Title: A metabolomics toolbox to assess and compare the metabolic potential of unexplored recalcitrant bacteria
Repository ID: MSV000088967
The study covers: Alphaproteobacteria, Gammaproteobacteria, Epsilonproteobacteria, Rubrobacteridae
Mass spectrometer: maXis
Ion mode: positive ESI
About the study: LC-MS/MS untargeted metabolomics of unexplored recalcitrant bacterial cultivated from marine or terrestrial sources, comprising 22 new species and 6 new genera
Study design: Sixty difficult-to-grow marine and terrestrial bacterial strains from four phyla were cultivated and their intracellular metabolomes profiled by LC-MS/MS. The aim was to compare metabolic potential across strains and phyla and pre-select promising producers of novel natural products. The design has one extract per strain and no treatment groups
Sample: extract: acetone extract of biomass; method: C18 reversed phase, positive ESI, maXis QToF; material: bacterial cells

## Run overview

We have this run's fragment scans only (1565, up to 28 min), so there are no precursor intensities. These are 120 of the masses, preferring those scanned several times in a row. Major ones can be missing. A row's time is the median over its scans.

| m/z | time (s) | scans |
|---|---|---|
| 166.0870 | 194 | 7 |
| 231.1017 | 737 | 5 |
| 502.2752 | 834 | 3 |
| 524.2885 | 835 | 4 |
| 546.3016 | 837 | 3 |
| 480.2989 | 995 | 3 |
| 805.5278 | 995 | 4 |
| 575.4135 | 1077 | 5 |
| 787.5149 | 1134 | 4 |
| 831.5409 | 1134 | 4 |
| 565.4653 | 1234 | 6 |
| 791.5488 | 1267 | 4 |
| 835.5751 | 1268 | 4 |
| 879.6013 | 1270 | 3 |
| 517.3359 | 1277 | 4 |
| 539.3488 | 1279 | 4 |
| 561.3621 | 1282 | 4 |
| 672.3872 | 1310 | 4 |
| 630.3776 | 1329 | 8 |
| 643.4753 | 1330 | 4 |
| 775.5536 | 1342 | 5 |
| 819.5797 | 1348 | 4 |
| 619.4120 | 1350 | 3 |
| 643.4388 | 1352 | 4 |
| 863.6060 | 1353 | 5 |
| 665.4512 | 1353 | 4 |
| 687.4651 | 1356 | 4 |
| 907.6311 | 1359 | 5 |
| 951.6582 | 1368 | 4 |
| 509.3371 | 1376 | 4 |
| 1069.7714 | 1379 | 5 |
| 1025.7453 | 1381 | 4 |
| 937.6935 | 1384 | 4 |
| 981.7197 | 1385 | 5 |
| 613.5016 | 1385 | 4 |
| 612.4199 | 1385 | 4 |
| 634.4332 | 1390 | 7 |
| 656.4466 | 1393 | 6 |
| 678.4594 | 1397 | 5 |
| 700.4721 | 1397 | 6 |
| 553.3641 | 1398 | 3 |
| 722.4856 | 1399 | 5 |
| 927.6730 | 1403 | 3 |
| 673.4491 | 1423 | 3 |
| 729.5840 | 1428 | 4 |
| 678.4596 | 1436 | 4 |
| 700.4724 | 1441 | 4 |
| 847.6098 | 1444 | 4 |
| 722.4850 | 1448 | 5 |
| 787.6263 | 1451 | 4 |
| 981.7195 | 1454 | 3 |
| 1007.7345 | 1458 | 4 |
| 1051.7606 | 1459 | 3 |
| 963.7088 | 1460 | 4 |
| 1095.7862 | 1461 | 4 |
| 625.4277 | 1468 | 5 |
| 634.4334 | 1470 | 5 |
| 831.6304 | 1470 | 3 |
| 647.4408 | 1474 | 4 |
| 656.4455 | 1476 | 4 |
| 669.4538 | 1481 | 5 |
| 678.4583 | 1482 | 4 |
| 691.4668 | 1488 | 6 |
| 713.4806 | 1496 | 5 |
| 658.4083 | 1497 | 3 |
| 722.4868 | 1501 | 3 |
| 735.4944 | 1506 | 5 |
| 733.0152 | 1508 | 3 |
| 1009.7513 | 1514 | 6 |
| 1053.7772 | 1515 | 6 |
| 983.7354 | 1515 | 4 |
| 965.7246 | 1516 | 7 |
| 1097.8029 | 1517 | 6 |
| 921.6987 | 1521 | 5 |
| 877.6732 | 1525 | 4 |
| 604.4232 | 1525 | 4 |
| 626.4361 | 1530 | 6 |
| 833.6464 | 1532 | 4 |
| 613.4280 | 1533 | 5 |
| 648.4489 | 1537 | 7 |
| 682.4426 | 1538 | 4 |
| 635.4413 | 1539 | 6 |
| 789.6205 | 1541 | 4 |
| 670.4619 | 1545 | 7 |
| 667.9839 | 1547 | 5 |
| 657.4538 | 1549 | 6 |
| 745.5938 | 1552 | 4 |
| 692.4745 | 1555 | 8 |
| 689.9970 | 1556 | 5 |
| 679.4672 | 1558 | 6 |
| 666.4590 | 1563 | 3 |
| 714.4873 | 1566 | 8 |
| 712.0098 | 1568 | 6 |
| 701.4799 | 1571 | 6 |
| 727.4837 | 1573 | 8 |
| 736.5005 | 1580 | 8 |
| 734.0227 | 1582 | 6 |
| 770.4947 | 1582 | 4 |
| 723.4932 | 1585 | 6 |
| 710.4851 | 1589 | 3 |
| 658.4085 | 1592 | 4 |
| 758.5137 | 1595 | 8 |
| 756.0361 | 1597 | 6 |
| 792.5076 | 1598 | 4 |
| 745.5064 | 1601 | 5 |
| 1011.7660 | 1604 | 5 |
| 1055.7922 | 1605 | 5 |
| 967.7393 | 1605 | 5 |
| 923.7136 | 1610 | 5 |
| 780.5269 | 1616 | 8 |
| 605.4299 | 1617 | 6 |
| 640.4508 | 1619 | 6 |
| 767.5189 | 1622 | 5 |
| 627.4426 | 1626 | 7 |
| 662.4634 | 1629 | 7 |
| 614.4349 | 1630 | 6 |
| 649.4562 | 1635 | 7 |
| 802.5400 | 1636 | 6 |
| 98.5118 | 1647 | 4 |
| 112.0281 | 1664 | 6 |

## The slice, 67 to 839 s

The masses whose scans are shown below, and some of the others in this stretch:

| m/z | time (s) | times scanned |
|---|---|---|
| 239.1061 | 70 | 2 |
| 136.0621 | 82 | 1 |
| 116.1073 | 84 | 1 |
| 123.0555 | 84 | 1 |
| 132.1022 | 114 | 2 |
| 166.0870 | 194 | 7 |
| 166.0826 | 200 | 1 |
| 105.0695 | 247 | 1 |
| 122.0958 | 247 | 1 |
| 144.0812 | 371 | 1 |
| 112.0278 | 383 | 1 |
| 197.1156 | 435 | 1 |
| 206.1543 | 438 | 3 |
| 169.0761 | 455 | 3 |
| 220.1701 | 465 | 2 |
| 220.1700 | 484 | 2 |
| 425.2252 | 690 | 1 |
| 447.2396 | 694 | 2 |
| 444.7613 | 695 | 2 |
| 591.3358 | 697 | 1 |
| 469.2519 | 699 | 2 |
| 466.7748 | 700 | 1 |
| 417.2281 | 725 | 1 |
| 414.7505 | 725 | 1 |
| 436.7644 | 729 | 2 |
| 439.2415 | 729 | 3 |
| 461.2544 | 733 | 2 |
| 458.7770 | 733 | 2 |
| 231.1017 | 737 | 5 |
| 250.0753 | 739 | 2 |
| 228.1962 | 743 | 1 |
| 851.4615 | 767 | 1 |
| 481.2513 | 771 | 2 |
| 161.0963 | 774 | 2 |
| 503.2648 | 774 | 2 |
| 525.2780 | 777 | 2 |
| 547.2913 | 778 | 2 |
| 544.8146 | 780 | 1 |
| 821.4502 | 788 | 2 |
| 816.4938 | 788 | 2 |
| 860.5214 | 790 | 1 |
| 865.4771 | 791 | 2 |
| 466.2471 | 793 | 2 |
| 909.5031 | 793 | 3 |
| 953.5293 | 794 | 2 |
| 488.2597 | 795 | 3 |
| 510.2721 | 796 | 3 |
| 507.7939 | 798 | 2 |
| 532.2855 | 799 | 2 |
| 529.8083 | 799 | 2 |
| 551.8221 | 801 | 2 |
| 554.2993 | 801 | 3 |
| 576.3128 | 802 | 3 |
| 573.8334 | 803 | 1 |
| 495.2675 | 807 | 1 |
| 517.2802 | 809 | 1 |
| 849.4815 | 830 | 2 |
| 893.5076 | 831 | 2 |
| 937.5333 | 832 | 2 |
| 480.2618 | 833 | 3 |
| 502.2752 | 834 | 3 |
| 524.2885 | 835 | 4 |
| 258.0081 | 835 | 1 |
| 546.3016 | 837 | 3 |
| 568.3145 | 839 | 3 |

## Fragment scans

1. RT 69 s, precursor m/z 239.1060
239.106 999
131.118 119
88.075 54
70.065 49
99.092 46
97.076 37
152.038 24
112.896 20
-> C8H18N2O4S, [M+H]+: 4-(2-Hydroxyethyl)-1-piperazineethanesulfonic acid or an isomer (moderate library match). O=S(=O)([O-])CCN1CC[NH+](CCO)CC1. (Organoheterocyclic compounds > Diazinanes).
Assigned peaks:
  239.106 C8H19N2O4S+ (precursor)
  152.038 C4H10NO3S+ (loss of C4H9NO)
  131.118 C6H15N2O+
  99.092 C5H11N2+
  97.076 C5H9N2+
  88.075 C4H10NO+
  70.065 C4H8N+

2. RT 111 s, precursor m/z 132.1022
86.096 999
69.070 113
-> [M+H]+ of C6H13NO2; probably Isoleucine, CCC(C)C(N)C(=O)O or a near isomer. Class: Carboxylic acids and derivatives.
Assigned peaks:
  86.096 C5H12N+ (loss of CH2O2)
  69.070 C5H9+ (loss of CH5NO2)

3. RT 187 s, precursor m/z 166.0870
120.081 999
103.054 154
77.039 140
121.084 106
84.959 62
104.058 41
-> Phenylalanine, NC(Cc1ccccc1)C(=O)O; C9H11NO2, [M+H]+. No standard was run. Class: Carboxylic acids and derivatives.
Structure candidates for C9H11NO2 [M+H]+, most likely first:
  Phenylalanine, NC(Cc1ccccc1)C(=O)O 0.92
  other 0.08
Assigned peaks:
  120.081 C8H10N+ phenylalanine immonium
  103.054 C8H7+ (loss of CH5NO2)
  77.039 C6H5+ phenyl

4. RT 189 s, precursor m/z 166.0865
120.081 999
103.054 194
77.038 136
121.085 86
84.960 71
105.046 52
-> Phenylalanine, NC(Cc1ccccc1)C(=O)O; C9H11NO2, [M+H]+. No standard was run. Class: Carboxylic acids and derivatives.
Structure candidates for C9H11NO2 [M+H]+, most likely first:
  Phenylalanine, NC(Cc1ccccc1)C(=O)O 0.92
  other 0.08
Assigned peaks:
  120.081 C8H10N+ phenylalanine immonium
  103.054 C8H7+ (loss of CH5NO2)
  77.038 C6H5+ phenyl

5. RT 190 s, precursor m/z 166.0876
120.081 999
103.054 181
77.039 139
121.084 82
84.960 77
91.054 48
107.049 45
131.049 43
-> Phenylalanine, NC(Cc1ccccc1)C(=O)O; C9H11NO2, [M+H]+. No standard was run. Class: Carboxylic acids and derivatives.
Structure candidates for C9H11NO2 [M+H]+, most likely first:
  Phenylalanine, NC(Cc1ccccc1)C(=O)O 0.93
  other 0.07
Assigned peaks:
  131.049 C9H7O+ (loss of H2O + NH3)
  120.081 C8H10N+ phenylalanine immonium
  107.049 C7H7O+ (loss of C2H5NO)
  103.054 C8H7+ (loss of CH5NO2)
  91.054 C7H7+ benzyl/tropylium
  77.039 C6H5+ phenyl

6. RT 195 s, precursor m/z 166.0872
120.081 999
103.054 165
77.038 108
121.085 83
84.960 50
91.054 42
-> Phenylalanine, NC(Cc1ccccc1)C(=O)O; C9H11NO2, [M+H]+. No standard was run. Class: Carboxylic acids and derivatives.
Structure candidates for C9H11NO2 [M+H]+, most likely first:
  Phenylalanine, NC(Cc1ccccc1)C(=O)O 0.93
  other 0.07
Assigned peaks:
  120.081 C8H10N+ phenylalanine immonium
  103.054 C8H7+ (loss of CH5NO2)
  91.054 C7H7+ benzyl/tropylium
  77.038 C6H5+ phenyl

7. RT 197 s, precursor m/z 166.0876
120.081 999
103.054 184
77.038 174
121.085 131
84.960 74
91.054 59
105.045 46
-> Phenylalanine, NC(Cc1ccccc1)C(=O)O; C9H11NO2, [M+H]+. No standard was run. Class: Carboxylic acids and derivatives.
Structure candidates for C9H11NO2 [M+H]+, most likely first:
  Phenylalanine, NC(Cc1ccccc1)C(=O)O 0.92
  other 0.08
Assigned peaks:
  120.081 C8H10N+ phenylalanine immonium
  103.054 C8H7+ (loss of CH5NO2)
  91.054 C7H7+ benzyl/tropylium
  77.038 C6H5+ phenyl

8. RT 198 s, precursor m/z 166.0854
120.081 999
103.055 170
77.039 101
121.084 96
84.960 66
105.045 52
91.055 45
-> Phenylalanine, NC(Cc1ccccc1)C(=O)O; C9H11NO2, [M+H]+. No standard was run. Class: Carboxylic acids and derivatives.
Structure candidates for C9H11NO2 [M+H]+, most likely first:
  Phenylalanine, NC(Cc1ccccc1)C(=O)O 0.93
  other 0.07
Assigned peaks:
  120.081 C8H10N+ phenylalanine immonium
  103.055 C8H7+ (loss of CH5NO2)
  91.055 C7H7+ benzyl/tropylium
  77.039 C6H5+ phenyl

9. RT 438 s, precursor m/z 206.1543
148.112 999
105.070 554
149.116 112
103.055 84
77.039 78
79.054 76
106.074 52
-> [M+H]+ of C13H19NO, probably CC(=O)CC(C)NCCc1ccccc1. Class: Benzene and substituted derivatives.
Structure candidates for C13H19NO [M+H]+, most likely first:
  CC(=O)CC(C)NCCc1ccccc1 0.81
  4-[methyl(2-phenylethyl)amino]butan-2-one, CC(=O)CCN(C)CCc1ccccc1 0.13
  other 0.06
Assigned peaks:
  148.112 C10H14N+ from *C(C)NCCc1ccccc1
  105.070 C8H9+ from *CCc1ccccc1
  103.055 C8H7+
  79.054 C6H7+ from *c1ccccc1
  77.039 C6H5+ phenyl

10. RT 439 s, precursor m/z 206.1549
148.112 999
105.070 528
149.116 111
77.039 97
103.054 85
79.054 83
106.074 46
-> [M+H]+ of C13H19NO, probably CC(=O)CC(C)NCCc1ccccc1. Class: Benzene and substituted derivatives.
Structure candidates for C13H19NO [M+H]+, most likely first:
  CC(=O)CC(C)NCCc1ccccc1 0.81
  4-[methyl(2-phenylethyl)amino]butan-2-one, CC(=O)CCN(C)CCc1ccccc1 0.13
  other 0.06
Assigned peaks:
  148.112 C10H14N+ from *C(C)NCCc1ccccc1
  105.070 C8H9+ from *CCc1ccccc1
  103.054 C8H7+
  79.054 C6H7+ from *c1ccccc1
  77.039 C6H5+ phenyl

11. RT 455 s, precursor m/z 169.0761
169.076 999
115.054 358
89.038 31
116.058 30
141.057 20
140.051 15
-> [M+H]+ of C11H8N2; best candidate, uncertain: Norharman, c1ccc2c(c1)[nH]c1cnccc12. Class: Indoles and derivatives.
Structure candidates for C11H8N2 [M+H]+, most likely first:
  Norharman, c1ccc2c(c1)[nH]c1cnccc12 0.59
  5-Carboline, c1ccc2c(c1)[nH]c1ccncc12 0.05
  other 0.36
Assigned peaks:
  169.076 C11H9N2+ (precursor)
  140.051 C10H6N+ (loss of CH3N)
  115.054 C9H7+ (loss of C2H2N2)
  89.038 C7H5+ (loss of C4H4N2)

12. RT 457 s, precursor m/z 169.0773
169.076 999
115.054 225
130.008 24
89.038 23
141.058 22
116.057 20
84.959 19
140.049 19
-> Likely formula C11H8N2 ([M+H]+, ion C11H9N2+). Class: Indoles and derivatives.
Structure candidates for C11H8N2 [M+H]+, most likely first:
  Norharman, c1ccc2c(c1)[nH]c1cnccc12 0.06
  Carboline, c1ccc2c(c1)[nH]c1ncccc12 0.05
  other 0.89
Assigned peaks:
  169.076 C11H9N2+ (precursor)
  140.049 C10H6N+ (loss of CH3N)
  115.054 C9H7+ (loss of C2H2N2)
  89.038 C7H5+ (loss of C4H4N2)

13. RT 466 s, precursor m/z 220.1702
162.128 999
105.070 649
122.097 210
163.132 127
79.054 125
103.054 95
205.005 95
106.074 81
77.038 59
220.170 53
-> Likely formula C14H21NO ([M+H]+, ion C14H22NO+). Class: Benzene and substituted derivatives.
Structure candidates for C14H21NO [M+H]+, most likely first:
  CC(=O)CC(C)(C)NCCc1ccccc1 (in silico) 0.22
  other 0.78
Assigned peaks:
  220.170 C14H22NO+ (precursor)
  162.128 C11H16N+ (loss of C3H6O)
  122.097 C8H12N+ (loss of C6H10O)
  105.070 C8H9+
  103.054 C8H7+
  79.054 C6H7+
  77.038 C6H5+

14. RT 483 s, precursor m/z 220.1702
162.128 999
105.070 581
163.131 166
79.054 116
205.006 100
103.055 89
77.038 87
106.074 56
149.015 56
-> Likely formula C14H21NO ([M+H]+, ion C14H22NO+). Class: Benzene and substituted derivatives.
Structure candidates for C14H21NO [M+H]+, most likely first:
  CC(=O)CC(C)(C)NCCc1ccccc1 (in silico) 0.22
  other 0.78
Assigned peaks:
  162.128 C11H16N+ (loss of C3H6O)
  105.070 C8H9+
  103.055 C8H7+
  79.054 C6H7+
  77.038 C6H5+

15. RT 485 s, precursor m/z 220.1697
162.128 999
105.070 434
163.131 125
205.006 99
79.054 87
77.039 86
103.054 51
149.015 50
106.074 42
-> Likely formula C14H21NO ([M+H]+, ion C14H22NO+). Class: Benzene and substituted derivatives.
Structure candidates for C14H21NO [M+H]+, most likely first:
  CC(=O)CC(C)(C)NCCc1ccccc1 (in silico) 0.22
  other 0.78
Assigned peaks:
  162.128 C11H16N+ (loss of C3H6O)
  105.070 C8H9+
  103.054 C8H7+
  79.054 C6H7+
  77.039 C6H5+

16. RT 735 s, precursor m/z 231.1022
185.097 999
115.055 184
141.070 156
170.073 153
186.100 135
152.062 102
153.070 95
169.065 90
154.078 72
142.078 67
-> Ion formula C14H15O3+; adduct and structure open. Class: Naphthalenes.
Assigned peaks:
  185.097 C13H13O+ (loss of CH2O2)
  170.073 C12H10O+•
  169.065 C12H9O+ (loss of C2H6O2)
  153.070 C12H9+ (loss of C2H6O3)
  152.062 C12H8+•
  141.070 C11H9+ (loss of C3H6O3)
  115.055 C9H7+

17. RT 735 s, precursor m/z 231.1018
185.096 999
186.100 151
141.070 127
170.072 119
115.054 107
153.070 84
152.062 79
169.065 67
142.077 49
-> Ion formula C14H15O3+; adduct and structure open. Class: Naphthalenes.
Assigned peaks:
  185.096 C13H13O+ (loss of CH2O2)
  170.072 C12H10O+•
  169.065 C12H9O+ (loss of C2H6O2)
  153.070 C12H9+ (loss of C2H6O3)
  141.070 C11H9+ (loss of C3H6O3)
  115.054 C9H7+

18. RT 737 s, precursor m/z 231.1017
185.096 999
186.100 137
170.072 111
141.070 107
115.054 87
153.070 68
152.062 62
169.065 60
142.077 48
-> Ion formula C14H15O3+; adduct and structure open. Class: Naphthalenes.
Assigned peaks:
  185.096 C13H13O+ (loss of CH2O2)
  170.072 C12H10O+•
  169.065 C12H9O+ (loss of C2H6O2)
  153.070 C12H9+ (loss of C2H6O3)
  141.070 C11H9+ (loss of C3H6O3)
  115.054 C9H7+

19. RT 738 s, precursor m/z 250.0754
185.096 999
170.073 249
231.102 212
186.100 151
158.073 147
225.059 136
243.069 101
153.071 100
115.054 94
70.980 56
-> Probably not a sample metabolite as such: calcium adduct ion, CaC11H16NO3+.

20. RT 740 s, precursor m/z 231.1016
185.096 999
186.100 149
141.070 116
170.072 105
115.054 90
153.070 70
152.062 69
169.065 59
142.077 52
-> Ion formula C14H15O3+; adduct and structure open. Class: Naphthalenes.
Assigned peaks:
  185.096 C13H13O+ (loss of CH2O2)
  170.072 C12H10O+•
  169.065 C12H9O+ (loss of C2H6O2)
  153.070 C12H9+ (loss of C2H6O3)
  141.070 C11H9+ (loss of C3H6O3)
  115.054 C9H7+

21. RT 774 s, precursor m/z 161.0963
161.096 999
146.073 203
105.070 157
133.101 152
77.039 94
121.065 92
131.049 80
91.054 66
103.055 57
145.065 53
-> Ion formula C11H13O+; adduct and structure open.
Structure candidates, most likely first:
  2,8-dimethyl-3,4-dihydro-2H-chromen-4-ol, Cc1cccc2c1OC(C)CC2O as [M+H-H2O]+ 0.04
  2,6-dimethyl-2H-chromene, Cc1ccc2c(c1)C=CC(C)O2 as [M+H]+ 0.03
  2,7-dimethyl-2H-chromene, Cc1ccc2c(c1)OC(C)C=C2 as [M+H]+ 0.03
  Cc1ccc2c(c1)C(O)C(C)CO2 as [M+H-H2O]+ (in silico) 0.03
  other 0.87
Assigned peaks:
  161.096 C11H13O+ (precursor)
  146.073 C10H10O+•
  145.065 C10H9O+ (loss of CH4)
  133.101 C10H13+ (loss of CO)
  131.049 C9H7O+ (loss of C2H6)
  121.065 C8H9O+ (loss of C3H4)
  105.070 C8H9+ (loss of C3H4O)
  103.055 C8H7+ (loss of C3H6O)
  91.054 C7H7+ (loss of C4H6O)
  77.039 C6H5+ (loss of C5H8O)

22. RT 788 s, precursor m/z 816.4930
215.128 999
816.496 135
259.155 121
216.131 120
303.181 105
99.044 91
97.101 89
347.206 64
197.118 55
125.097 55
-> Tentative composition C38H74NO17+.
Structure candidates for C38H70O17 [M+NH4]+, most likely first:
  O=C(O)CCCCCCCC(=O)OCCOCCOCCOCCOCCOCCOCCOCCOCCOCCOC(=O)CCCCCCCC(=O)O (in silico) 0.20
  other 0.80
Assigned peaks:
  816.496 C38H74NO17+ (precursor)
  347.206 C17H31O7+
  303.181 C15H27O6+
  259.155 C13H23O5+
  215.128 C11H19O4+
  197.118 C11H17O3+
  125.097 C8H13O+
  99.044 C5H7O2+
  97.101 C7H13+

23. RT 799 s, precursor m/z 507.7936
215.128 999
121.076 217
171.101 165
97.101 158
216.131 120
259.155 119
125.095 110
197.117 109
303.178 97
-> Fragments with one fitting formula: 121.076 C7H9N2+, 97.101 C7H13+.

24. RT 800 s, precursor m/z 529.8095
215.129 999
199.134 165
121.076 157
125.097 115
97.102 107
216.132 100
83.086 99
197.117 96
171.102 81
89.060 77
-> Fragments with one fitting formula: 171.102 C9H15O3+, 125.097 C8H13O+, 121.076 C7H9N2+, 97.102 C7H13+, 89.060 C4H9O2+, 83.086 C6H11+.

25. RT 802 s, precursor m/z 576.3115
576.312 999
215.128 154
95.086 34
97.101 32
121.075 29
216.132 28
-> Fragments with one fitting formula: 97.101 C7H13+, 95.086 C7H11+.

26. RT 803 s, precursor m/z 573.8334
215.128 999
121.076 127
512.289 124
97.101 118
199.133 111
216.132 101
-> Fragments with one fitting formula: 121.076 C7H9N2+, 97.101 C7H13+.

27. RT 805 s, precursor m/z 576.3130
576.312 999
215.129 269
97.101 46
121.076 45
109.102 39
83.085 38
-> Fragments with one fitting formula: 121.076 C7H9N2+, 109.102 C8H13+, 97.101 C7H13+, 83.085 C6H11+.

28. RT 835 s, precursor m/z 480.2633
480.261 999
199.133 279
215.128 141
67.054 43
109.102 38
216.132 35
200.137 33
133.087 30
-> Fragments with one fitting formula: 133.087 C6H13O3+, 109.102 C8H13+, 67.054 C5H7+.

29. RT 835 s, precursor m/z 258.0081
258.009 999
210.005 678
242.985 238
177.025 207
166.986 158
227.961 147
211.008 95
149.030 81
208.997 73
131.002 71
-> Tentative composition C10H12NOS3+.
Structure candidates for C10H11NOS3 [M+H]+, most likely first:
  CSc1cc(O)c(SC)c2sc(C)nc12 (in silico) 0.13
  other 0.87
Assigned peaks:
  258.009 C10H12NOS3+ (precursor)
  242.985 C9H9NOS3+•
  227.961 C8H6NOS3+ (loss of C2H6)
  210.005 C9H8NOS2+ (loss of CH4S)
  208.997 C9H7NOS2+•
  177.025 C9H7NOS+•
  166.986 C7H5NS2+•
  149.030 C8H7NS+•

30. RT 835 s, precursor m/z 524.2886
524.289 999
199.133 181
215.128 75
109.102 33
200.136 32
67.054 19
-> Fragments with one fitting formula: 109.102 C8H13+, 67.054 C5H7+.

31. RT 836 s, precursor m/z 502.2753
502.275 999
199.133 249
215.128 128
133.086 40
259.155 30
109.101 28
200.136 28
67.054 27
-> Fragments with one fitting formula: 109.101 C8H13+, 67.054 C5H7+.

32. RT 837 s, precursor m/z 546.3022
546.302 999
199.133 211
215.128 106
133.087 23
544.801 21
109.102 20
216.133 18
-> Fragments with one fitting formula: 133.087 C6H13O3+, 109.102 C8H13+.

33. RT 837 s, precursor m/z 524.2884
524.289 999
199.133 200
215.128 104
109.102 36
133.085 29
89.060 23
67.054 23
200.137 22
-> Fragments with one fitting formula: 109.102 C8H13+, 89.060 C4H9O2+, 67.054 C5H7+.

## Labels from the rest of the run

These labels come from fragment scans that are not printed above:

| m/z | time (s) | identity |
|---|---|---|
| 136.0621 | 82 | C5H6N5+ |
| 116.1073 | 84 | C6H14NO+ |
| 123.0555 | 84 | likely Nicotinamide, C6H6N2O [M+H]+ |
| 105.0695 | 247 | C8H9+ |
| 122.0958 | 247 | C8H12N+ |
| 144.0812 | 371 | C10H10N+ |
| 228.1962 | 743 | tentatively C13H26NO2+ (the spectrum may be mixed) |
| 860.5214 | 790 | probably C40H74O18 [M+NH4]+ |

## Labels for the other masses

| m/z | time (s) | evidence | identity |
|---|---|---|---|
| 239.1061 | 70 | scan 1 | tentatively 4-(2-Hydroxyethyl)-1-piperazineethanesulfonic acid or an isomer, C8H18N2O4S [M+H]+, usually a lab contaminant |
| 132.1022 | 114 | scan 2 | likely Isoleucine or an isomer, C6H13NO2 [M+H]+ |
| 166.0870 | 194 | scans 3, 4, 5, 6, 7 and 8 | Phenylalanine, C9H11NO2 [M+H]+ |
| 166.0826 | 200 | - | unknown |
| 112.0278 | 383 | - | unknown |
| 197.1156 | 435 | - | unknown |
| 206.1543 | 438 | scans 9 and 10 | likely CC(=O)CC(C)NCCc1ccccc1, C13H19NO [M+H]+ |
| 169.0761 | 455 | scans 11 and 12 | tentatively Norharman, C11H8N2 [M+H]+ |
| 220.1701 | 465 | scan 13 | probably C14H21NO [M+H]+ |
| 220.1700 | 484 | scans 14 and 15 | probably C14H21NO [M+H]+ |
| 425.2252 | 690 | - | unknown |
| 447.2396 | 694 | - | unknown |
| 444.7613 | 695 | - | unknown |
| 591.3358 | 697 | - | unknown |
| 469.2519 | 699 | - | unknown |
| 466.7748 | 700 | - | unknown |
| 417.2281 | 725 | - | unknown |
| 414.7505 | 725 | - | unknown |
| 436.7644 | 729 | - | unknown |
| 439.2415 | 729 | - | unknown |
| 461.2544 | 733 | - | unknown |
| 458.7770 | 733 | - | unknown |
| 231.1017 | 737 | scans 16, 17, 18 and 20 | C14H15O3+ |
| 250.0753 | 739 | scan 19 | probably a calcium adduct ion |
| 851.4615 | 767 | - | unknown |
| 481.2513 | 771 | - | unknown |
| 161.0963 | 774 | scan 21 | C11H13O+ |
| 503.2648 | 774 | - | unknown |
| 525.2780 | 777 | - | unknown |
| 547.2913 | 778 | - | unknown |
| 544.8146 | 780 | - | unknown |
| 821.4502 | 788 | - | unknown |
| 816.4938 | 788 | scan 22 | tentatively C38H74NO17+ |
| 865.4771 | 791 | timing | probably [M+Na]+ of the molecule that gives 860.5214 (C40H74O18) |
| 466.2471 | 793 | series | likely an ethoxylated polymer, one of a series 44.026 Da apart in neutral mass |
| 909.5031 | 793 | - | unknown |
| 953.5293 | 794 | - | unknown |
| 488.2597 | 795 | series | likely an ethoxylated polymer, one of a series 44.026 Da apart in neutral mass |
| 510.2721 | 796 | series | likely an ethoxylated polymer, one of a series 44.026 Da apart in neutral mass |
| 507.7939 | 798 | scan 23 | unknown |
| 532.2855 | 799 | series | likely an ethoxylated polymer, one of a series 44.026 Da apart in neutral mass |
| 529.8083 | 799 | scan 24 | unknown |
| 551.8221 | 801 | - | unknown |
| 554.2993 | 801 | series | likely an ethoxylated polymer, one of a series 44.026 Da apart in neutral mass |
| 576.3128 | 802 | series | likely an ethoxylated polymer, one of a series 44.026 Da apart in neutral mass |
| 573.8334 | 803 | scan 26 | unknown |
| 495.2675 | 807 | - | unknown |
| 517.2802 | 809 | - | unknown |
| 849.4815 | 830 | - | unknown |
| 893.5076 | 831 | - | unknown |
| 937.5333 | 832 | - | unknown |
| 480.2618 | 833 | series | likely an ethoxylated polymer, one of a series 44.026 Da apart in neutral mass |
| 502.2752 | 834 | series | likely an ethoxylated polymer, one of a series 44.026 Da apart in neutral mass |
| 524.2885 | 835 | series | likely an ethoxylated polymer, one of a series 44.026 Da apart in neutral mass |
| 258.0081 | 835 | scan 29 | tentatively C10H12NOS3+ |
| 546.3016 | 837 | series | likely an ethoxylated polymer, one of a series 44.026 Da apart in neutral mass |
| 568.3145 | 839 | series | likely an ethoxylated polymer, one of a series 44.026 Da apart in neutral mass |

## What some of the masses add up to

- At 790 s, 2 masses probably come from one molecule, C40H74O18: 860.5214 [M+NH4]+ and 865.4771 [M+Na]+.